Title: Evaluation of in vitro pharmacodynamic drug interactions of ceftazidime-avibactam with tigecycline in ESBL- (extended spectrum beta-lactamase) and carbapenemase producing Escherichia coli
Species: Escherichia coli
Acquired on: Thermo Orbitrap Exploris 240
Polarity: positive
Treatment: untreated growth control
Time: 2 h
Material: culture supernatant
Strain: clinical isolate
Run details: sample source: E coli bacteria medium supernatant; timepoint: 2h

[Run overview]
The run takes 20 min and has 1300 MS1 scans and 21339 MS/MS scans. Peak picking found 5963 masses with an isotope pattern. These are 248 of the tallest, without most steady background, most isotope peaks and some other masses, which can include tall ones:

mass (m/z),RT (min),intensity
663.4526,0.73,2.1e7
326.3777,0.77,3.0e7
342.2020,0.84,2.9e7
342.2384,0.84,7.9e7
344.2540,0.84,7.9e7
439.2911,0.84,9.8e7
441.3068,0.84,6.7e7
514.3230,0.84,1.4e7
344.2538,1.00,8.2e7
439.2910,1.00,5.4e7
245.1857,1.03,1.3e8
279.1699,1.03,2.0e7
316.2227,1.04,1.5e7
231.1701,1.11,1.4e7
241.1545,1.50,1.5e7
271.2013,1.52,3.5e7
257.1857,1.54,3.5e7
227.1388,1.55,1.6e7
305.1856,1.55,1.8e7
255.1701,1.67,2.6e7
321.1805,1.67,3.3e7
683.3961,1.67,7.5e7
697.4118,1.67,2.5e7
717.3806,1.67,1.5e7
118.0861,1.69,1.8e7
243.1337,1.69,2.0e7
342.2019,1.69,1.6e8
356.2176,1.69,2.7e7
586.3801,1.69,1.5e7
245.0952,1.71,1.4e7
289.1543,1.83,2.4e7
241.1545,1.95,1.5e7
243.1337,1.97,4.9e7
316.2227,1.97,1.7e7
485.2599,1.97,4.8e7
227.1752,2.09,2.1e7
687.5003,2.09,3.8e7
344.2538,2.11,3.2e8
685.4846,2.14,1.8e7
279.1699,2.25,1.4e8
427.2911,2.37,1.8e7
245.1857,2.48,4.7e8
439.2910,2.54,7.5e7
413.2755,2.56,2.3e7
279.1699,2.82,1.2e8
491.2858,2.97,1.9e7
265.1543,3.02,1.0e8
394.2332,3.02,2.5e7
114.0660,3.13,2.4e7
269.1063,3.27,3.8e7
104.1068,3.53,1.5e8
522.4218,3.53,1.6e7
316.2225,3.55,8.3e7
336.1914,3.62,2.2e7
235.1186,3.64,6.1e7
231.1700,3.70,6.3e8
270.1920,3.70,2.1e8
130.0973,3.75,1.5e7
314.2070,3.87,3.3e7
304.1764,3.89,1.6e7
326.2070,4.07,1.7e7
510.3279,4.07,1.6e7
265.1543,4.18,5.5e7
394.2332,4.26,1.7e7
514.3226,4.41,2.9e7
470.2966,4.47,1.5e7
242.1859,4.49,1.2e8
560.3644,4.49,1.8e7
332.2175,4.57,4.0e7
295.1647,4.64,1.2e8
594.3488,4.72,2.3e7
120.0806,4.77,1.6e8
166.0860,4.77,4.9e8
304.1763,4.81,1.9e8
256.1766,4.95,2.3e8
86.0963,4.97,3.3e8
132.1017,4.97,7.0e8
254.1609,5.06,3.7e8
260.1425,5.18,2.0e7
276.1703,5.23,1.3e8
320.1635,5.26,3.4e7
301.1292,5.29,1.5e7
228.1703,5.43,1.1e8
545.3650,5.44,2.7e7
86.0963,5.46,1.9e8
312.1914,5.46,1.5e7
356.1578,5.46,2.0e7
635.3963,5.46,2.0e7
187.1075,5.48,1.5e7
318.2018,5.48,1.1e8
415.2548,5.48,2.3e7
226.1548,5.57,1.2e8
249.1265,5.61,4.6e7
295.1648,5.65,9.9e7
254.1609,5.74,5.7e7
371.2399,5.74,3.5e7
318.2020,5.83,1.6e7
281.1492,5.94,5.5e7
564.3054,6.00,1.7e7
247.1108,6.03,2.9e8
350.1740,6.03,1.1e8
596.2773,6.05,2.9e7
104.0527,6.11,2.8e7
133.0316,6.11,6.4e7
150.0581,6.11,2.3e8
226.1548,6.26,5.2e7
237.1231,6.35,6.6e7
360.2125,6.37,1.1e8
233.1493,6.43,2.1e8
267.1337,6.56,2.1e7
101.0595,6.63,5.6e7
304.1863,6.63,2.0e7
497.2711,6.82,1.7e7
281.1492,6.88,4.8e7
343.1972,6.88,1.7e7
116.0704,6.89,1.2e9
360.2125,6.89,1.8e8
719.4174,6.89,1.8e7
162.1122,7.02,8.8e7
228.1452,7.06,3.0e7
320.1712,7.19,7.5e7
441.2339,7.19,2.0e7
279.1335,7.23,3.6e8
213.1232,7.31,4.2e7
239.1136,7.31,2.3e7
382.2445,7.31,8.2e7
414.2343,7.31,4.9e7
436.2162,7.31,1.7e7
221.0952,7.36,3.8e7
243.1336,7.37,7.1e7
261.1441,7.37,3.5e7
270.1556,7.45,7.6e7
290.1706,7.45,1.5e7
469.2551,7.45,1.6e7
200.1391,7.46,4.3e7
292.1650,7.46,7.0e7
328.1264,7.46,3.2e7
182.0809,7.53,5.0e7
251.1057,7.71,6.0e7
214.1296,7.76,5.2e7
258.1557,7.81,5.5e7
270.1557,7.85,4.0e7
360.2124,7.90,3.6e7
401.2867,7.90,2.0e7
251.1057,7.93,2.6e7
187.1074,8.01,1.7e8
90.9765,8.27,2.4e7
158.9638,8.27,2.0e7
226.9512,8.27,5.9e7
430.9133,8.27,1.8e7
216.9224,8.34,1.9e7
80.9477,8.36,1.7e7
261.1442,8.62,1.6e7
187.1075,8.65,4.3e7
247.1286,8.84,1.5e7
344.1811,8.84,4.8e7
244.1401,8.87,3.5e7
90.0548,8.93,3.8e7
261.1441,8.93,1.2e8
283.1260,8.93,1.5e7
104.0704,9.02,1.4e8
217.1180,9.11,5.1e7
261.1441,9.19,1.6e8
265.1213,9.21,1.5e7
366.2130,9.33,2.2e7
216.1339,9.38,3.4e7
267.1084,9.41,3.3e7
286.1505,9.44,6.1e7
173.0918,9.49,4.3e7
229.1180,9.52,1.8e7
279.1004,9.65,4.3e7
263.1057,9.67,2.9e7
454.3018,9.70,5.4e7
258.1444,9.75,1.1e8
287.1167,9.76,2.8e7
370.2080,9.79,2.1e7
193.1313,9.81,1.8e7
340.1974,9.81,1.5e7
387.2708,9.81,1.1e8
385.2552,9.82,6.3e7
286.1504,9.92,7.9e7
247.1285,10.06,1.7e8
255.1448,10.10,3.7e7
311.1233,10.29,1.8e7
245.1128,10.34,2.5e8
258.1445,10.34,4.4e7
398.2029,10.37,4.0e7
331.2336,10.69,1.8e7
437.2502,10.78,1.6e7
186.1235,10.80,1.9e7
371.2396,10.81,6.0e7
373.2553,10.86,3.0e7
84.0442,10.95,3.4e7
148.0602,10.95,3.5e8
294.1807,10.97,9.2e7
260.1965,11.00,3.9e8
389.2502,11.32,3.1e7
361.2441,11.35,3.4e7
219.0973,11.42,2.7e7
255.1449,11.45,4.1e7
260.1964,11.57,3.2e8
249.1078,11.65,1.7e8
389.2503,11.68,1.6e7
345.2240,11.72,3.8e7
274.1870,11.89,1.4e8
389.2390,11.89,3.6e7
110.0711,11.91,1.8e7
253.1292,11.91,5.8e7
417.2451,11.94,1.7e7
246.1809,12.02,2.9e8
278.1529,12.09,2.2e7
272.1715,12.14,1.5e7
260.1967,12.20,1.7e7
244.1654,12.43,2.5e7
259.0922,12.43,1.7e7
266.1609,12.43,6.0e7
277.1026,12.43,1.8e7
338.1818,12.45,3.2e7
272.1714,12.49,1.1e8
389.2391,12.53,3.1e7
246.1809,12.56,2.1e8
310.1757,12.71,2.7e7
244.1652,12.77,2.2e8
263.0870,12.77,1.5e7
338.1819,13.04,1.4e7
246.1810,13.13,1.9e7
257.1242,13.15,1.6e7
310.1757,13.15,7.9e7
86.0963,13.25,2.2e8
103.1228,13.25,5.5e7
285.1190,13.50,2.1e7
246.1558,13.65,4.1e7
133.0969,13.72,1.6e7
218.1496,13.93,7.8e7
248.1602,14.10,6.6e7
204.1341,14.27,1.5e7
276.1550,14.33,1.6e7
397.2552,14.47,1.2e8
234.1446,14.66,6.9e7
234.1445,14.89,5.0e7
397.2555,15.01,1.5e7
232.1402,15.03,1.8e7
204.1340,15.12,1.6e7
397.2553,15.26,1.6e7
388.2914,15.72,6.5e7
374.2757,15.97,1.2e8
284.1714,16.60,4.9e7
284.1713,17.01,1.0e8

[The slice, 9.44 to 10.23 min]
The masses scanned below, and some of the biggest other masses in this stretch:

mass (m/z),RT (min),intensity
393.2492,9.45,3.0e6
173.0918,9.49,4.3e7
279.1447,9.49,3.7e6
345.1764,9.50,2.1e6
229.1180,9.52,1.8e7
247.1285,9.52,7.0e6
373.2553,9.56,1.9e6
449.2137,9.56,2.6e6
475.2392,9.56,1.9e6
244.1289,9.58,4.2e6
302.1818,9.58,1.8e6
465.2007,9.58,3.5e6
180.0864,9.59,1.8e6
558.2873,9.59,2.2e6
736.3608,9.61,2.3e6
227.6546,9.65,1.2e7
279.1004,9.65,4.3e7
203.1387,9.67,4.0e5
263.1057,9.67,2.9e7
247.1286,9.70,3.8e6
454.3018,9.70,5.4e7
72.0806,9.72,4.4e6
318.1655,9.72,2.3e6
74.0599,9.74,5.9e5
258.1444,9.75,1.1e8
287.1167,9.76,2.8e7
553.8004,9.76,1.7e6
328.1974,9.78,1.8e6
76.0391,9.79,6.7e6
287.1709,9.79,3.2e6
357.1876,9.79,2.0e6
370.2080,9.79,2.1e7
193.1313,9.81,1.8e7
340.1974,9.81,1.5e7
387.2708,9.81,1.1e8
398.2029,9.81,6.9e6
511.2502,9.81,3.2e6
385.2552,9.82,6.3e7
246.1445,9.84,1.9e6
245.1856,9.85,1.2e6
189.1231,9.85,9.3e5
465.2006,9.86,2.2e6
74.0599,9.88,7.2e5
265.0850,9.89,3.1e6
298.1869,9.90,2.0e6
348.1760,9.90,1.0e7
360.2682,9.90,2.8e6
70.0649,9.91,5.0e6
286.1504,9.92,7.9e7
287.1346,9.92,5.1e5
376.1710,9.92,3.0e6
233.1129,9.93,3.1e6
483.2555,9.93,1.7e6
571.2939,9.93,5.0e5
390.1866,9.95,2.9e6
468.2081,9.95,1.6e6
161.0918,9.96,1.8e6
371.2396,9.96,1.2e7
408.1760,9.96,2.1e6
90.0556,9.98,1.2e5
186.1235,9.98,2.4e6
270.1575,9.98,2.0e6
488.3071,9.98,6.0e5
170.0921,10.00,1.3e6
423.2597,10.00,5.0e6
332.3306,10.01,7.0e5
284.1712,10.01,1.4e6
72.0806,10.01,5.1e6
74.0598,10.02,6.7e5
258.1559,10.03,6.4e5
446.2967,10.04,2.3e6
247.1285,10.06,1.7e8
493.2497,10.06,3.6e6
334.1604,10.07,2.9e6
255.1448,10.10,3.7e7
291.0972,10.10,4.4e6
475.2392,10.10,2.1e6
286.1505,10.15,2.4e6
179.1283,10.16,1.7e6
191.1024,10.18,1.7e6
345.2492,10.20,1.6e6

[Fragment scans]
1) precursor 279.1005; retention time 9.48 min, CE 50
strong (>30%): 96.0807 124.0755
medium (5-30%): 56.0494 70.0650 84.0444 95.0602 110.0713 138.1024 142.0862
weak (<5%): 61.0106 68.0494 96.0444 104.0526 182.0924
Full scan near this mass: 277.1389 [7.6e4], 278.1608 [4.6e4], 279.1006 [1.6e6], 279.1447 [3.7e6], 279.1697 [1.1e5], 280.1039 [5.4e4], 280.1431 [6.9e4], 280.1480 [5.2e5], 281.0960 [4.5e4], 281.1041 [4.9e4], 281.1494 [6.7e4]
Likely formula C10H18N2O5S ([M+H]+, ion C10H19N2O5S+). Estimated probability 0.92. Likely class: Carboxylic acids and derivatives.
Candidates for C10H18N2O5S [M+H]+, with the chance of each: Met-Glu, CSCCC(N)C(=O)NC(CCC(=O)O)C(=O)O, p=0.11; gamma-Glutamylmethionine, CSCCC(NC(=O)CCC(N)C(=O)O)C(=O)O, p=0.05; none of these, p=0.84
Annotated peaks: m/z 142.0862 C7H12NO2+; m/z 124.0755 C7H10NO+; m/z 96.0807 C6H10N+; m/z 96.0444 C5H6NO+; m/z 95.0602 C5H7N2+; m/z 84.0444 C4H6NO+; m/z 70.0650 C4H8N+; m/z 56.0494 C3H6N+

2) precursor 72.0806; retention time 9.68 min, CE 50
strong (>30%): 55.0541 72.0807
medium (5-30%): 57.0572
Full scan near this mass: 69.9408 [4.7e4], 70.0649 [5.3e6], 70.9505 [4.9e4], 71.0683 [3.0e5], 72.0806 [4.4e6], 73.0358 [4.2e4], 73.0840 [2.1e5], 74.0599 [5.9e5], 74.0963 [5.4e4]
The ion is C4H10N+. Possibly formed in the source. Estimated probability 1.00.
Annotated peaks: m/z 72.0807 precursor; m/z 55.0541 C4H7+ (NH3 lost)

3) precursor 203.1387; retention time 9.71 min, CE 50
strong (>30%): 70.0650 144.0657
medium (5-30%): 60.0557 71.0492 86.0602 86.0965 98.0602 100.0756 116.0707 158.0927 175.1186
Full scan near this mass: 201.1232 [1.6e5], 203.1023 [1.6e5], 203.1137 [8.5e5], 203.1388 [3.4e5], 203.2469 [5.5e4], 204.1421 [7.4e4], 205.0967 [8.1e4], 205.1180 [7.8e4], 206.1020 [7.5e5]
Best ion formula, uncertain: C9H19N2O3+. Estimated probability 0.80. Likely class: Carboxylic acids and derivatives. The spectrum may be mixed.
Annotated peaks: m/z 144.0657 C6H10NO3+ (C3H9N lost); m/z 116.0707 C5H10NO2+ (C4H9NO lost); m/z 100.0756 C5H10NO+; m/z 98.0602 C5H8NO+; m/z 86.0965 C5H12N+; m/z 86.0602 C4H8NO+; m/z 71.0492 C4H7O+; m/z 70.0650 C4H8N+

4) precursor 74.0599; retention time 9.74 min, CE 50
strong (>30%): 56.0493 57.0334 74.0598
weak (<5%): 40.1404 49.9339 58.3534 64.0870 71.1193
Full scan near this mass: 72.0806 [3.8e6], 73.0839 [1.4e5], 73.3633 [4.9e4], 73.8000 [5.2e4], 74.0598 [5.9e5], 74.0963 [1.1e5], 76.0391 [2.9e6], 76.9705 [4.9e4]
Likely formula C3H7NO ([M+H]+, ion C3H8NO+). Estimated probability 0.90.
Candidates for C3H7NO [M+H]+, with the chance of each: Aminoacetone, CC(=O)CN, p=0.13; Propanamide, CCC(N)=O, p=0.08; 2-aminoprop-2-en-1-ol, C=C(N)CO, p=0.06; 3-Aminopropanal, NCCC=O, p=0.04; none of these, p=0.69
Annotated peaks: m/z 74.0598 precursor; m/z 57.0334 C3H5O+ (NH3 lost); m/z 56.0493 C3H6N+ (H2O lost)

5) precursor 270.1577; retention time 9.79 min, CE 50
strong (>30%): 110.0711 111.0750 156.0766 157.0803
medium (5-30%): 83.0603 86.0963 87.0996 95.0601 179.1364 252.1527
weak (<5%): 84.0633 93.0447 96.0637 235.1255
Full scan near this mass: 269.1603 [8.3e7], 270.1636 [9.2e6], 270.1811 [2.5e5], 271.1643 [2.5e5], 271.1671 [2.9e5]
By mass alone: 156.0766 C6H10N3O2+, 110.0711 C5H8N3+, 95.0601 C5H7N2+, 86.0963 C5H12N+, 83.0603 C4H7N2+. No formula scored well. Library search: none. The spectrum may be mixed.

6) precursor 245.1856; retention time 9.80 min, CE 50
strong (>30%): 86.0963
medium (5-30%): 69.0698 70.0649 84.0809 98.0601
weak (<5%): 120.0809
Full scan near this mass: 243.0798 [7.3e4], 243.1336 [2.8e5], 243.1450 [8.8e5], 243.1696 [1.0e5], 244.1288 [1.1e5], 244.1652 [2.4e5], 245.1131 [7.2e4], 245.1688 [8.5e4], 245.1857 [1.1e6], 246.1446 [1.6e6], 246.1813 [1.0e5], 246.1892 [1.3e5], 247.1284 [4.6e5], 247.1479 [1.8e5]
[M+H]+ of C12H24N2O3; a weak lead is H-Leu-Ile-OH, CCC(C)C(NC(=O)C(N)CC(C)C)C(=O)O or something close to it. Estimated probability 0.57. Likely class: Carboxylic acids and derivatives.
Annotated peaks: m/z 120.0809 C8H10N+; m/z 98.0601 C5H8NO+; m/z 86.0963 C5H12N+; m/z 84.0809 C5H10N+; m/z 70.0649 C4H8N+; m/z 69.0698 C5H9+

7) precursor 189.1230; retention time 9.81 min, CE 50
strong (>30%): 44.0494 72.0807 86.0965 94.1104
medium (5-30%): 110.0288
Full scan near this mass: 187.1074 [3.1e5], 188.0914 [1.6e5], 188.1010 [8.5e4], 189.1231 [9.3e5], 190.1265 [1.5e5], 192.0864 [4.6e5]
Likely formula C8H16N2O3 ([M+H]+, ion C8H17N2O3+). Estimated probability 0.73.
Annotated peaks: m/z 86.0965 C5H12N+; m/z 72.0807 C4H10N+; m/z 44.0494 C2H6N+

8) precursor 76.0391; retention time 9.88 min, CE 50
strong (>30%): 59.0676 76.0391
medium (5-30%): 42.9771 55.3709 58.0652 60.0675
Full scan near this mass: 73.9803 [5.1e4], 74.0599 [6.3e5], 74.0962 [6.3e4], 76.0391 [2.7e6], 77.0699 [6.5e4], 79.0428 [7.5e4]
Best ion formula, uncertain: C2H6NO2+. A better scan would help confirm this.

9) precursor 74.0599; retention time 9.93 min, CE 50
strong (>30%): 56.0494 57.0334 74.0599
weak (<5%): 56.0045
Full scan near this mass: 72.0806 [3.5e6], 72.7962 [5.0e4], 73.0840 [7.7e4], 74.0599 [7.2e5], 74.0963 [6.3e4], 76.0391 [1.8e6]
Likely formula C3H7NO ([M+H]+, ion C3H8NO+). Estimated probability 0.92.
Candidates for C3H7NO [M+H]+, with the chance of each: Aminoacetone, CC(=O)CN, p=0.46; none of these, p=0.54
Annotated peaks: m/z 74.0599 precursor; m/z 57.0334 C3H5O+ (NH3 lost); m/z 56.0494 C3H6N+ (H2O lost)

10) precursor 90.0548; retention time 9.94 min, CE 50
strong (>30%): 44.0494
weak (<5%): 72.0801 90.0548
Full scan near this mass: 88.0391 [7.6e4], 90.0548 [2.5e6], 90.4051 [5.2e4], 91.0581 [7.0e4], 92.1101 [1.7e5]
Tentatively Alanine, CC(N)C(=O)O (C3H7NO2, [M+H]+). Estimated probability 0.51.
Candidates for C3H7NO2 [M+H]+, with the chance of each: Alanine, CC(N)C(=O)O, p=0.51; Sarcosine, CNCC(=O)O, p=0.13; none of these, p=0.36
Annotated peaks: m/z 90.0548 precursor; m/z 44.0494 C2H6N+ (CH2O2 lost)

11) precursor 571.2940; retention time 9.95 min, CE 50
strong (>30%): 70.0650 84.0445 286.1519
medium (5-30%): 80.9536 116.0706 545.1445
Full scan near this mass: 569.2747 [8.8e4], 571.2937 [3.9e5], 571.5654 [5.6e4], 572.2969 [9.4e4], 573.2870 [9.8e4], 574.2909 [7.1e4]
Likely formula C11H19N5O4 ([2M+H]+, ion C22H39N10O8+). Estimated probability 0.82. Likely class: Carboxylic acids and derivatives. Another ion of the same compound would help confirm this.
Annotated peaks: m/z 286.1519 C12H16N9+; m/z 116.0706 C5H10NO2+; m/z 84.0445 C4H6NO+; m/z 70.0650 C4H8N+

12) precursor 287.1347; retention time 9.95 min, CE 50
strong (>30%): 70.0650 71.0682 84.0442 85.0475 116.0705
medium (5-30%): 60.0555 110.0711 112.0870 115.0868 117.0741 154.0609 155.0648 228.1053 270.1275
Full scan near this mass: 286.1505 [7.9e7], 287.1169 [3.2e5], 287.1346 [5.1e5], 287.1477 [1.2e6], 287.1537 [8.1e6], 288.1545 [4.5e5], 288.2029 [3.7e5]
By mass alone: 154.0609 C6H8N3O2+, 116.0705 C5H10NO2+, 115.0868 C5H11N2O+, 112.0870 C5H10N3+, 110.0711 C5H8N3+, 84.0442 C4H6NO+, 70.0650 C4H8N+. No formula scored well. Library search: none. The spectrum may be mixed.

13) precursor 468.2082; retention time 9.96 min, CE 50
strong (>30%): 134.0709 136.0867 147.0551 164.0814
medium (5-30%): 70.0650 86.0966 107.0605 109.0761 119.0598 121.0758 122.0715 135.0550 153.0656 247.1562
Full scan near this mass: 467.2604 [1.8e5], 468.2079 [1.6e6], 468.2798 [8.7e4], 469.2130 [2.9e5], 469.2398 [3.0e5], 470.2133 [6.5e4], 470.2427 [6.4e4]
By mass alone: 164.0814 C8H10N3O+, 153.0656 C7H9N2O2+, 136.0867 C7H10N3+, 134.0709 C7H8N3+, 122.0715 C6H8N3+, 121.0758 C7H9N2+, 119.0598 C7H7N2+, 109.0761 C6H9N2+, 107.0605 C6H7N2+, 86.0966 C5H12N+, 70.0650 C4H8N+. Tentative formulas, best first: C20H30N5O8+ 0.46. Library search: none.

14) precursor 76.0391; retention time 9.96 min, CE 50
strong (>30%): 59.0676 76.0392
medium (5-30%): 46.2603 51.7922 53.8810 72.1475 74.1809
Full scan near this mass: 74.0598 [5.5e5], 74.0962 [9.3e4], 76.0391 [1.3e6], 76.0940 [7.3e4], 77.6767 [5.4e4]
Best ion formula, uncertain: C2H6NO2+. A better scan would help confirm this. Much of the strong signal is not assigned to this ion.

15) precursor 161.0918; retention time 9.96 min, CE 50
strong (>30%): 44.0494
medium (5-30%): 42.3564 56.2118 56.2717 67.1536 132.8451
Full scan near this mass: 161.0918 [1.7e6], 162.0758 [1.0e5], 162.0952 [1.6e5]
Likely formula C6H12N2O3 ([M+H]+, ion C6H13N2O3+). A better scan would help confirm this. Estimated probability 0.78.
Candidates for C6H12N2O3 [M+H]+, with the chance of each: Daminozide, CN(C)NC(=O)CCC(=O)O, p=0.31; none of these, p=0.69
Annotated peaks: m/z 44.0494 C2H6N+

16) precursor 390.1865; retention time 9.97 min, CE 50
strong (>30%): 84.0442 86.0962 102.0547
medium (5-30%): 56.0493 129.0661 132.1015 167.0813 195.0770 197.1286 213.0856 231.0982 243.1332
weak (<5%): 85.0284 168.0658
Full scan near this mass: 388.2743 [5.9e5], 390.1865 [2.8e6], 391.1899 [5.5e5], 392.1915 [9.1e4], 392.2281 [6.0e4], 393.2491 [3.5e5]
[M+H]+ of C16H27N3O8; a weak lead is Glu-Glu-Leu, CC(C)CC(NC(=O)C(CCC(=O)O)NC(=O)C(N)CCC(=O)O)C(=O)O or something close to it. Estimated probability 0.52.
Candidates for C16H27N3O8 [M+H]+, with the chance of each: Glu-Glu-Leu, CC(C)CC(NC(=O)C(CCC(=O)O)NC(=O)C(N)CCC(=O)O)C(=O)O, p=0.30; Glu-Glu-Ile, CCC(C)C(NC(=O)C(CCC(=O)O)NC(=O)C(N)CCC(=O)O)C(=O)O, p=0.05; none of these, p=0.65
Annotated peaks: m/z 243.1332 C11H19N2O4+; m/z 231.0982 C9H15N2O5+; m/z 197.1286 C10H17N2O2+; m/z 195.0770 C9H11N2O3+; m/z 168.0658 C8H10NO3+; m/z 167.0813 C8H11N2O2+; m/z 132.1015 C6H14NO2+; m/z 129.0661 C5H9N2O2+; m/z 102.0547 C4H8NO2+; m/z 86.0962 C5H12N+; m/z 85.0284 C4H5O2+; m/z 84.0442 C4H6NO+; m/z 56.0493 C3H6N+

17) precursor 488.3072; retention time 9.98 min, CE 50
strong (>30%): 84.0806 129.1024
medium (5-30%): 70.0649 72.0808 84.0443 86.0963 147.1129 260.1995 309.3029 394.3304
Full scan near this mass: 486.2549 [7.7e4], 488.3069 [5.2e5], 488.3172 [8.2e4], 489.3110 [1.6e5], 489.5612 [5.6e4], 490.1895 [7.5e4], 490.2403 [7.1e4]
Likely formula C22H41N5O7 ([M+H]+, ion C22H42N5O7+). Estimated probability 0.97.
Candidates for C22H41N5O7 [M+H]+, with the chance of each: CCC(C)C(NC(=O)C(NC(=O)C(CCC(=O)O)NC(=O)C(N)CCCCN)C(C)C)C(=O)O (in silico), p=0.07; CC(C)CC(NC(=O)C(NC(=O)C(CCC(=O)O)NC(=O)C(N)CCCCN)C(C)C)C(=O)O (in silico), p=0.04; none of these, p=0.89
Annotated peaks: m/z 147.1129 C6H15N2O2+; m/z 129.1024 C6H13N2O+; m/z 86.0963 C5H12N+; m/z 84.0806 C5H10N+; m/z 84.0443 C4H6NO+; m/z 72.0808 C4H10N+; m/z 70.0649 C4H8N+

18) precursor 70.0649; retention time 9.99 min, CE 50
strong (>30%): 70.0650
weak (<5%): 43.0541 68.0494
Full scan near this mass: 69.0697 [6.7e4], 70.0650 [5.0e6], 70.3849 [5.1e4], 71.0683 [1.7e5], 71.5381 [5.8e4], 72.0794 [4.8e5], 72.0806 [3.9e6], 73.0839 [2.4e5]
The ion is C4H8N+. Possibly formed in the source. Estimated probability 0.99.
Annotated peaks: m/z 70.0650 precursor; m/z 43.0541 C3H7+ (HCN lost)

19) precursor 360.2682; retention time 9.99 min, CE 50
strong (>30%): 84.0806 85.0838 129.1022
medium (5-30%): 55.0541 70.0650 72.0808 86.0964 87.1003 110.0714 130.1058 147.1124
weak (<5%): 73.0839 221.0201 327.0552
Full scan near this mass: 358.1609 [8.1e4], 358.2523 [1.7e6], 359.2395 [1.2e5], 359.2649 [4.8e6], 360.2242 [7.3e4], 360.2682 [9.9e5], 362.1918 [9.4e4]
Likely formula C17H34N4O4 ([M+H]+, ion C17H35N4O4+). The selected precursor is its M+1 isotope peak. Estimated probability 0.88.

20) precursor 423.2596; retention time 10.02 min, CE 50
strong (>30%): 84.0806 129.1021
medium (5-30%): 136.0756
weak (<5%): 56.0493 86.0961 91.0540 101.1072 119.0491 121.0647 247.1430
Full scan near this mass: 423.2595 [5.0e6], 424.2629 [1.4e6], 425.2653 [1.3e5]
Likely formula C21H34N4O5 ([M+H]+, ion C21H35N4O5+). Estimated probability 1.00. Likely class: Polypeptides.
Annotated peaks: m/z 136.0756 C8H10NO+; m/z 129.1021 C6H13N2O+; m/z 84.0806 C5H10N+

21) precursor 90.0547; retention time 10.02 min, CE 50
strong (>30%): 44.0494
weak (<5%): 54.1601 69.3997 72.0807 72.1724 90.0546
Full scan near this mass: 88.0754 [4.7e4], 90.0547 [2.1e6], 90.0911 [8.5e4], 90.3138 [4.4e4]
Tentatively Alanine, CC(N)C(=O)O (C3H7NO2, [M+H]+). Estimated probability 0.51.
Candidates for C3H7NO2 [M+H]+, with the chance of each: Alanine, CC(N)C(=O)O, p=0.51; Sarcosine, CNCC(=O)O, p=0.13; none of these, p=0.36
Annotated peaks: m/z 90.0546 precursor; m/z 44.0494 C2H6N+ (CH2O2 lost)

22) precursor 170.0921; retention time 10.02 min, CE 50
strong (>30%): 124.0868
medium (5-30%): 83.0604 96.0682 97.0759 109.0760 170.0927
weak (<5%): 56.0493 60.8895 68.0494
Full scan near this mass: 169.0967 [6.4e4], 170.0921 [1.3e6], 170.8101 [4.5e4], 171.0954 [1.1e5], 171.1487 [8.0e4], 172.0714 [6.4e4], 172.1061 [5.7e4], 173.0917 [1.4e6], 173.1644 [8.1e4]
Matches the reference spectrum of 1-Methyl-L-histidine. Formula C7H11N3O2, ion [M+H]+, structure Cn1cnc(CC(N)C(=O)O)c1. Could also be alpha-Methylhistidine (CC(N)(Cc1c[nH]cn1)C(=O)O).
Annotated peaks: m/z 170.0927 precursor; m/z 124.0868 C6H10N3+ (CH2O2 lost); m/z 109.0760 C6H9N2+ (CH3NO2 lost); m/z 97.0759 C5H9N2+ (C2H3NO2 lost); m/z 83.0604 C4H7N2+ (C3H5NO2 lost); m/z 68.0494 C4H6N+

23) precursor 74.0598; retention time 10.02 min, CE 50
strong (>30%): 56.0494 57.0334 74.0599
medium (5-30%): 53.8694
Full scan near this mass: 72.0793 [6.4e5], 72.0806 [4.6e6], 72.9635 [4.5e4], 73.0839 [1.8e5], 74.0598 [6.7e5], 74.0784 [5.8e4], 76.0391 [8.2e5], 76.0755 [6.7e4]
Likely formula C3H7NO ([M+H]+, ion C3H8NO+). Estimated probability 0.89.
Candidates for C3H7NO [M+H]+, with the chance of each: Aminoacetone, CC(=O)CN, p=0.39; Propanamide, CCC(N)=O, p=0.09; 2-aminoprop-2-en-1-ol, C=C(N)CO, p=0.03; none of these, p=0.49
Annotated peaks: m/z 74.0599 precursor; m/z 57.0334 C3H5O+ (NH3 lost); m/z 56.0494 C3H6N+ (H2O lost)

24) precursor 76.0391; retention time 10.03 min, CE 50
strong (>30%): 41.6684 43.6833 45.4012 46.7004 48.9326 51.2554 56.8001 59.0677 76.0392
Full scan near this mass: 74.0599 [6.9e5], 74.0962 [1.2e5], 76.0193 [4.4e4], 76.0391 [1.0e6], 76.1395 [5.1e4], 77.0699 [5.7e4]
Best ion formula, uncertain: C2H6NO2+. A better scan would help confirm this. Much of the strong signal is not assigned to this ion.

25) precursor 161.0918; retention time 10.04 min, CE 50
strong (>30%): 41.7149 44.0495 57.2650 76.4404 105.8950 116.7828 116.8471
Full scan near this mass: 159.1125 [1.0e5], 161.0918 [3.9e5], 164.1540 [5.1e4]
Likely formula C6H12N2O3 ([M+H]+, ion C6H13N2O3+). Much of the strong signal is not assigned to this ion.

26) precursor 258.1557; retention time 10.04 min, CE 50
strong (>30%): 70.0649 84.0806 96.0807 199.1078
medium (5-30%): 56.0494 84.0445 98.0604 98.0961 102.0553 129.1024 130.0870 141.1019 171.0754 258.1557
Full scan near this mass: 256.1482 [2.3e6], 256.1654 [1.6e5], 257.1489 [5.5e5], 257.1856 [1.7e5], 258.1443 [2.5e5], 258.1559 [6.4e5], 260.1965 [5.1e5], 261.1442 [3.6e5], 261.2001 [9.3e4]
Best ion formula, uncertain: C10H20N5O3+. Estimated probability 0.83.
Annotated peaks: m/z 258.1557 precursor; m/z 199.1078 C9H15N2O3+ (CH5N3 lost); m/z 171.0754 C7H11N2O3+ (C3H9N3 lost); m/z 141.1019 C7H13N2O+; m/z 130.0870 C6H12NO2+; m/z 129.1024 C6H13N2O+; m/z 102.0553 C4H8NO2+; m/z 98.0961 C6H12N+; m/z 98.0604 C5H8NO+; m/z 96.0807 C6H10N+; m/z 84.0806 C5H10N+; m/z 84.0445 C4H6NO+; m/z 70.0649 C4H8N+; m/z 56.0494 C3H6N+

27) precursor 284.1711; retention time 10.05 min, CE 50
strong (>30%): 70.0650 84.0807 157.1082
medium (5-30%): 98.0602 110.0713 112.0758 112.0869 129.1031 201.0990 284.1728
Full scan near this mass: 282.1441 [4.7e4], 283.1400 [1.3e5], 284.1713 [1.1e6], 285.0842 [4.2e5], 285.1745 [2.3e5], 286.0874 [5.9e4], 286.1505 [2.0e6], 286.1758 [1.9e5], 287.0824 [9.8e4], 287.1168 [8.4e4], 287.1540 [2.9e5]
The ion is C12H22N5O3+. Estimated probability 0.99.
Annotated peaks: m/z 284.1728 precursor; m/z 201.0990 C7H13N4O3+ (C5H9N lost); m/z 157.1082 C6H13N4O+; m/z 129.1031 C6H13N2O+; m/z 112.0869 C5H10N3+; m/z 112.0758 C6H10NO+; m/z 110.0713 C5H8N3+; m/z 98.0602 C5H8NO+; m/z 84.0807 C5H10N+; m/z 70.0650 C4H8N+

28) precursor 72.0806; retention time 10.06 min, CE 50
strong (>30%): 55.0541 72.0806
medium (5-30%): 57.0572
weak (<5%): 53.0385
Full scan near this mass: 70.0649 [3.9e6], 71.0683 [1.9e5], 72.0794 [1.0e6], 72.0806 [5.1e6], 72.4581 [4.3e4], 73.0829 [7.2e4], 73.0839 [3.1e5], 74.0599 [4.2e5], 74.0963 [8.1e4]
The ion is C4H10N+. Estimated probability 1.00.
Annotated peaks: m/z 72.0806 precursor; m/z 55.0541 C4H7+ (NH3 lost)

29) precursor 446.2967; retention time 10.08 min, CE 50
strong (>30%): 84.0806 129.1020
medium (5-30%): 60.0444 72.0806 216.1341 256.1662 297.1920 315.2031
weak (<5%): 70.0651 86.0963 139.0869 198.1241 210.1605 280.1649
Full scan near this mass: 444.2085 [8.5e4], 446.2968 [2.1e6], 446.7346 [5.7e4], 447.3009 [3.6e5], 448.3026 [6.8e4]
Likely formula C20H39N5O6 ([M+H]+, ion C20H40N5O6+). Estimated probability 0.99.
Annotated peaks: m/z 315.2031 C14H27N4O4+; m/z 297.1920 C14H25N4O3+; m/z 256.1662 C12H22N3O3+; m/z 216.1341 C9H18N3O3+; m/z 129.1020 C6H13N2O+; m/z 86.0963 C5H12N+; m/z 84.0806 C5H10N+; m/z 72.0806 C4H10N+; m/z 60.0444 C2H6NO+

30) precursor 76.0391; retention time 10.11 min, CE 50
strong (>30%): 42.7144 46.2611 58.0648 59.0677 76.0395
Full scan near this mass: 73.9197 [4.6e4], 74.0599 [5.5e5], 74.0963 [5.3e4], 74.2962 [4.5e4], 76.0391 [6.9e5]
Best ion formula, uncertain: C2H6NO2+. Much of the strong signal is not assigned to this ion.

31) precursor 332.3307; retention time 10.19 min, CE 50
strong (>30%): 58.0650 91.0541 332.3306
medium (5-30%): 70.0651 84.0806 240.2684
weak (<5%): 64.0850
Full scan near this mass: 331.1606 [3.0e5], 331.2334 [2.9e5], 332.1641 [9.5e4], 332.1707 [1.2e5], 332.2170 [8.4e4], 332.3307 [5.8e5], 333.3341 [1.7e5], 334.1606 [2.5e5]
The ion is C23H42N+. Estimated probability 1.00. Likely class: Benzene and substituted derivatives.
Annotated peaks: m/z 332.3306 precursor; m/z 240.2684 C16H34N+ (C7H8 lost); m/z 91.0541 C7H7+; m/z 84.0806 C5H10N+; m/z 70.0651 C4H8N+; m/z 58.0650 C3H8N+

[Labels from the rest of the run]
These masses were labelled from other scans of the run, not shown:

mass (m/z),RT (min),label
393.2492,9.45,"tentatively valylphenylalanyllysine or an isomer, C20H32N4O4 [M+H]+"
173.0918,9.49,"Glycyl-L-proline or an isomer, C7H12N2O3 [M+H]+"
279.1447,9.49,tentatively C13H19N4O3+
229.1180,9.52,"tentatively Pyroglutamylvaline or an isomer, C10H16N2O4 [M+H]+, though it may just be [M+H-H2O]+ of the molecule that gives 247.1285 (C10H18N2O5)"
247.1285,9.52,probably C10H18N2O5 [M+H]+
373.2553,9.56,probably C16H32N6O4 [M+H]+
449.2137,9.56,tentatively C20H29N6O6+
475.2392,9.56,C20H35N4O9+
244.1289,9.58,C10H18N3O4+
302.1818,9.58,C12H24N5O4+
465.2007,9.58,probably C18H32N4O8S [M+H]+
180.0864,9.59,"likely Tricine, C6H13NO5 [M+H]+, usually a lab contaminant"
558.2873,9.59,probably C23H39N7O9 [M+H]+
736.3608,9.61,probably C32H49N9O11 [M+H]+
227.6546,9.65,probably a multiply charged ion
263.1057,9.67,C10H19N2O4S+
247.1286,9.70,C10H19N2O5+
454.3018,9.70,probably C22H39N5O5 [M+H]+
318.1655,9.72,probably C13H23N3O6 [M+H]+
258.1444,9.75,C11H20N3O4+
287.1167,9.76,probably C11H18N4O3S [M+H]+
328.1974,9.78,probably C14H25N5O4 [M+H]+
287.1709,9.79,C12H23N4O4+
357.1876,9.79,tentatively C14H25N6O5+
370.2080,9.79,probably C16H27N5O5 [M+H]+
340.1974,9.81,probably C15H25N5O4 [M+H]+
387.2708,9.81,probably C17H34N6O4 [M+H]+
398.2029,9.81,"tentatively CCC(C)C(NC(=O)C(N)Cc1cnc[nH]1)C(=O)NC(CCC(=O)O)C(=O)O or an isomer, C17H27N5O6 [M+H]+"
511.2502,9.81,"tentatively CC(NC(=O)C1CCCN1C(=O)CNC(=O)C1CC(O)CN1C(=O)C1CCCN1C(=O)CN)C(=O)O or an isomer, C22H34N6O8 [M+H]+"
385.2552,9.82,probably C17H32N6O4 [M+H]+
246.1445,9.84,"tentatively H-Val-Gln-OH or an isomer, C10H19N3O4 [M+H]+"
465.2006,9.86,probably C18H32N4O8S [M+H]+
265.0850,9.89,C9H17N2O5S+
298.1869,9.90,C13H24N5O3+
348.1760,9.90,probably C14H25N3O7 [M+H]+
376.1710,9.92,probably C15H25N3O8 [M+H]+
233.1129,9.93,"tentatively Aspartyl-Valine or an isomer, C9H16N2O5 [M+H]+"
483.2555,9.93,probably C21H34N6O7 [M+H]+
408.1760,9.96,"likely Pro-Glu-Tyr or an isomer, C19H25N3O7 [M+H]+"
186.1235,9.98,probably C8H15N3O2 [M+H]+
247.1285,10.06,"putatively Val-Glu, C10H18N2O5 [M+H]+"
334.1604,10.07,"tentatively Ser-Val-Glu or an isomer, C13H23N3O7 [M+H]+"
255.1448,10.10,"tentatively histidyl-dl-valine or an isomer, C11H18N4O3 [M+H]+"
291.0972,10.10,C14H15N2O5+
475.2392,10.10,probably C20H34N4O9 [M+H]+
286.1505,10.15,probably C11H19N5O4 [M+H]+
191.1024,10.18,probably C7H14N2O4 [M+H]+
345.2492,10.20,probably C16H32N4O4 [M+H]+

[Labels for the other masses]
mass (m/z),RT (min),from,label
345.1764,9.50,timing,probably [2M+H]+ of the molecule that gives 173.0918 (Glycyl-L-proline or an isomer)
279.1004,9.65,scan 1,probably C10H18N2O5S [M+H]+
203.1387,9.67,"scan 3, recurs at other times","tentatively C9H19N2O3+ (the spectrum may be mixed) (perhaps background, or a peak's tail)"
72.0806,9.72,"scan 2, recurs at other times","C4H10N+ (perhaps background, or a peak's tail)"
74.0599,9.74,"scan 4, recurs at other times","probably C3H7NO [M+H]+ (perhaps background, or a peak's tail)"
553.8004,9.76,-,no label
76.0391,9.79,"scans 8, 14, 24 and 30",tentatively C2H6NO2+
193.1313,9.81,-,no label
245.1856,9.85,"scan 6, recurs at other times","tentatively H-Leu-Ile-OH or an isomer, C12H24N2O3 [M+H]+ (perhaps background, or a peak's tail)"
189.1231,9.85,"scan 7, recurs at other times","probably C8H16N2O3 [M+H]+ (perhaps background, or a peak's tail)"
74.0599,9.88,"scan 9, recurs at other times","probably C3H7NO [M+H]+ (perhaps background, or a peak's tail)"
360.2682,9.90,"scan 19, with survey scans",probably an isotope peak of 359.2648
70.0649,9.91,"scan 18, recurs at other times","C4H8N+ (perhaps background, or a peak's tail)"
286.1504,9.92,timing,probably [M+H]+ of the molecule that gives 571.2939 (C11H19N5O4)
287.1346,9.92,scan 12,no label
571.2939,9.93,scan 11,probably C11H19N5O4 [2M+H]+
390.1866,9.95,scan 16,"tentatively Glu-Glu-Leu or an isomer, C16H27N3O8 [M+H]+"
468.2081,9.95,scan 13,no label
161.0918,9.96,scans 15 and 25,probably C6H12N2O3 [M+H]+
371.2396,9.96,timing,probably [2M+H]+ of the molecule that gives 186.1235 (C8H15N3O2)
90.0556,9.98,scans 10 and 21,"tentatively Alanine, C3H7NO2 [M+H]+"
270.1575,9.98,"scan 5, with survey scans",probably an isotope peak of 269.1604
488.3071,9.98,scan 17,probably C22H41N5O7 [M+H]+
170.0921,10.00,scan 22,"putatively 1-Methyl-L-histidine or an isomer, C7H11N3O2 [M+H]+"
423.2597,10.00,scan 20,probably C21H34N4O5 [M+H]+
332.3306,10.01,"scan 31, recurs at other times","C23H42N+ (perhaps background, or a peak's tail)"
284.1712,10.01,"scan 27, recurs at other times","C12H22N5O3+ (perhaps background, or a peak's tail)"
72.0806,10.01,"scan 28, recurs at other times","C4H10N+ (perhaps background, or a peak's tail)"
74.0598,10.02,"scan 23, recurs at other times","probably C3H7NO [M+H]+ (perhaps background, or a peak's tail)"
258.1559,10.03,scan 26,tentatively C10H20N5O3+
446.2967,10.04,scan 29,probably C20H39N5O6 [M+H]+
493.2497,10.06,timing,probably [2M+H]+ of the molecule that gives 247.1285 (putatively Val-Glu)
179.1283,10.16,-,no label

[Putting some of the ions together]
- At 9.49 min, 2 masses probably come from one molecule, Glycyl-L-proline or an isomer (C7H12N2O3): 173.0918 [M+H]+ and 345.1764 [2M+H]+.
- At 9.93 min, 2 masses probably come from one molecule, C11H19N5O4: 571.2939 [2M+H]+ and 286.1504 [M+H]+.
- At 9.98 min, 2 masses probably come from one molecule, C8H15N3O2: 186.1235 [M+H]+ and 371.2396 [2M+H]+.
- At 10.06 min, 2 masses probably come from one molecule, putatively Val-Glu (C10H18N2O5): 247.1285 [M+H]+ and 493.2497 [2M+H]+.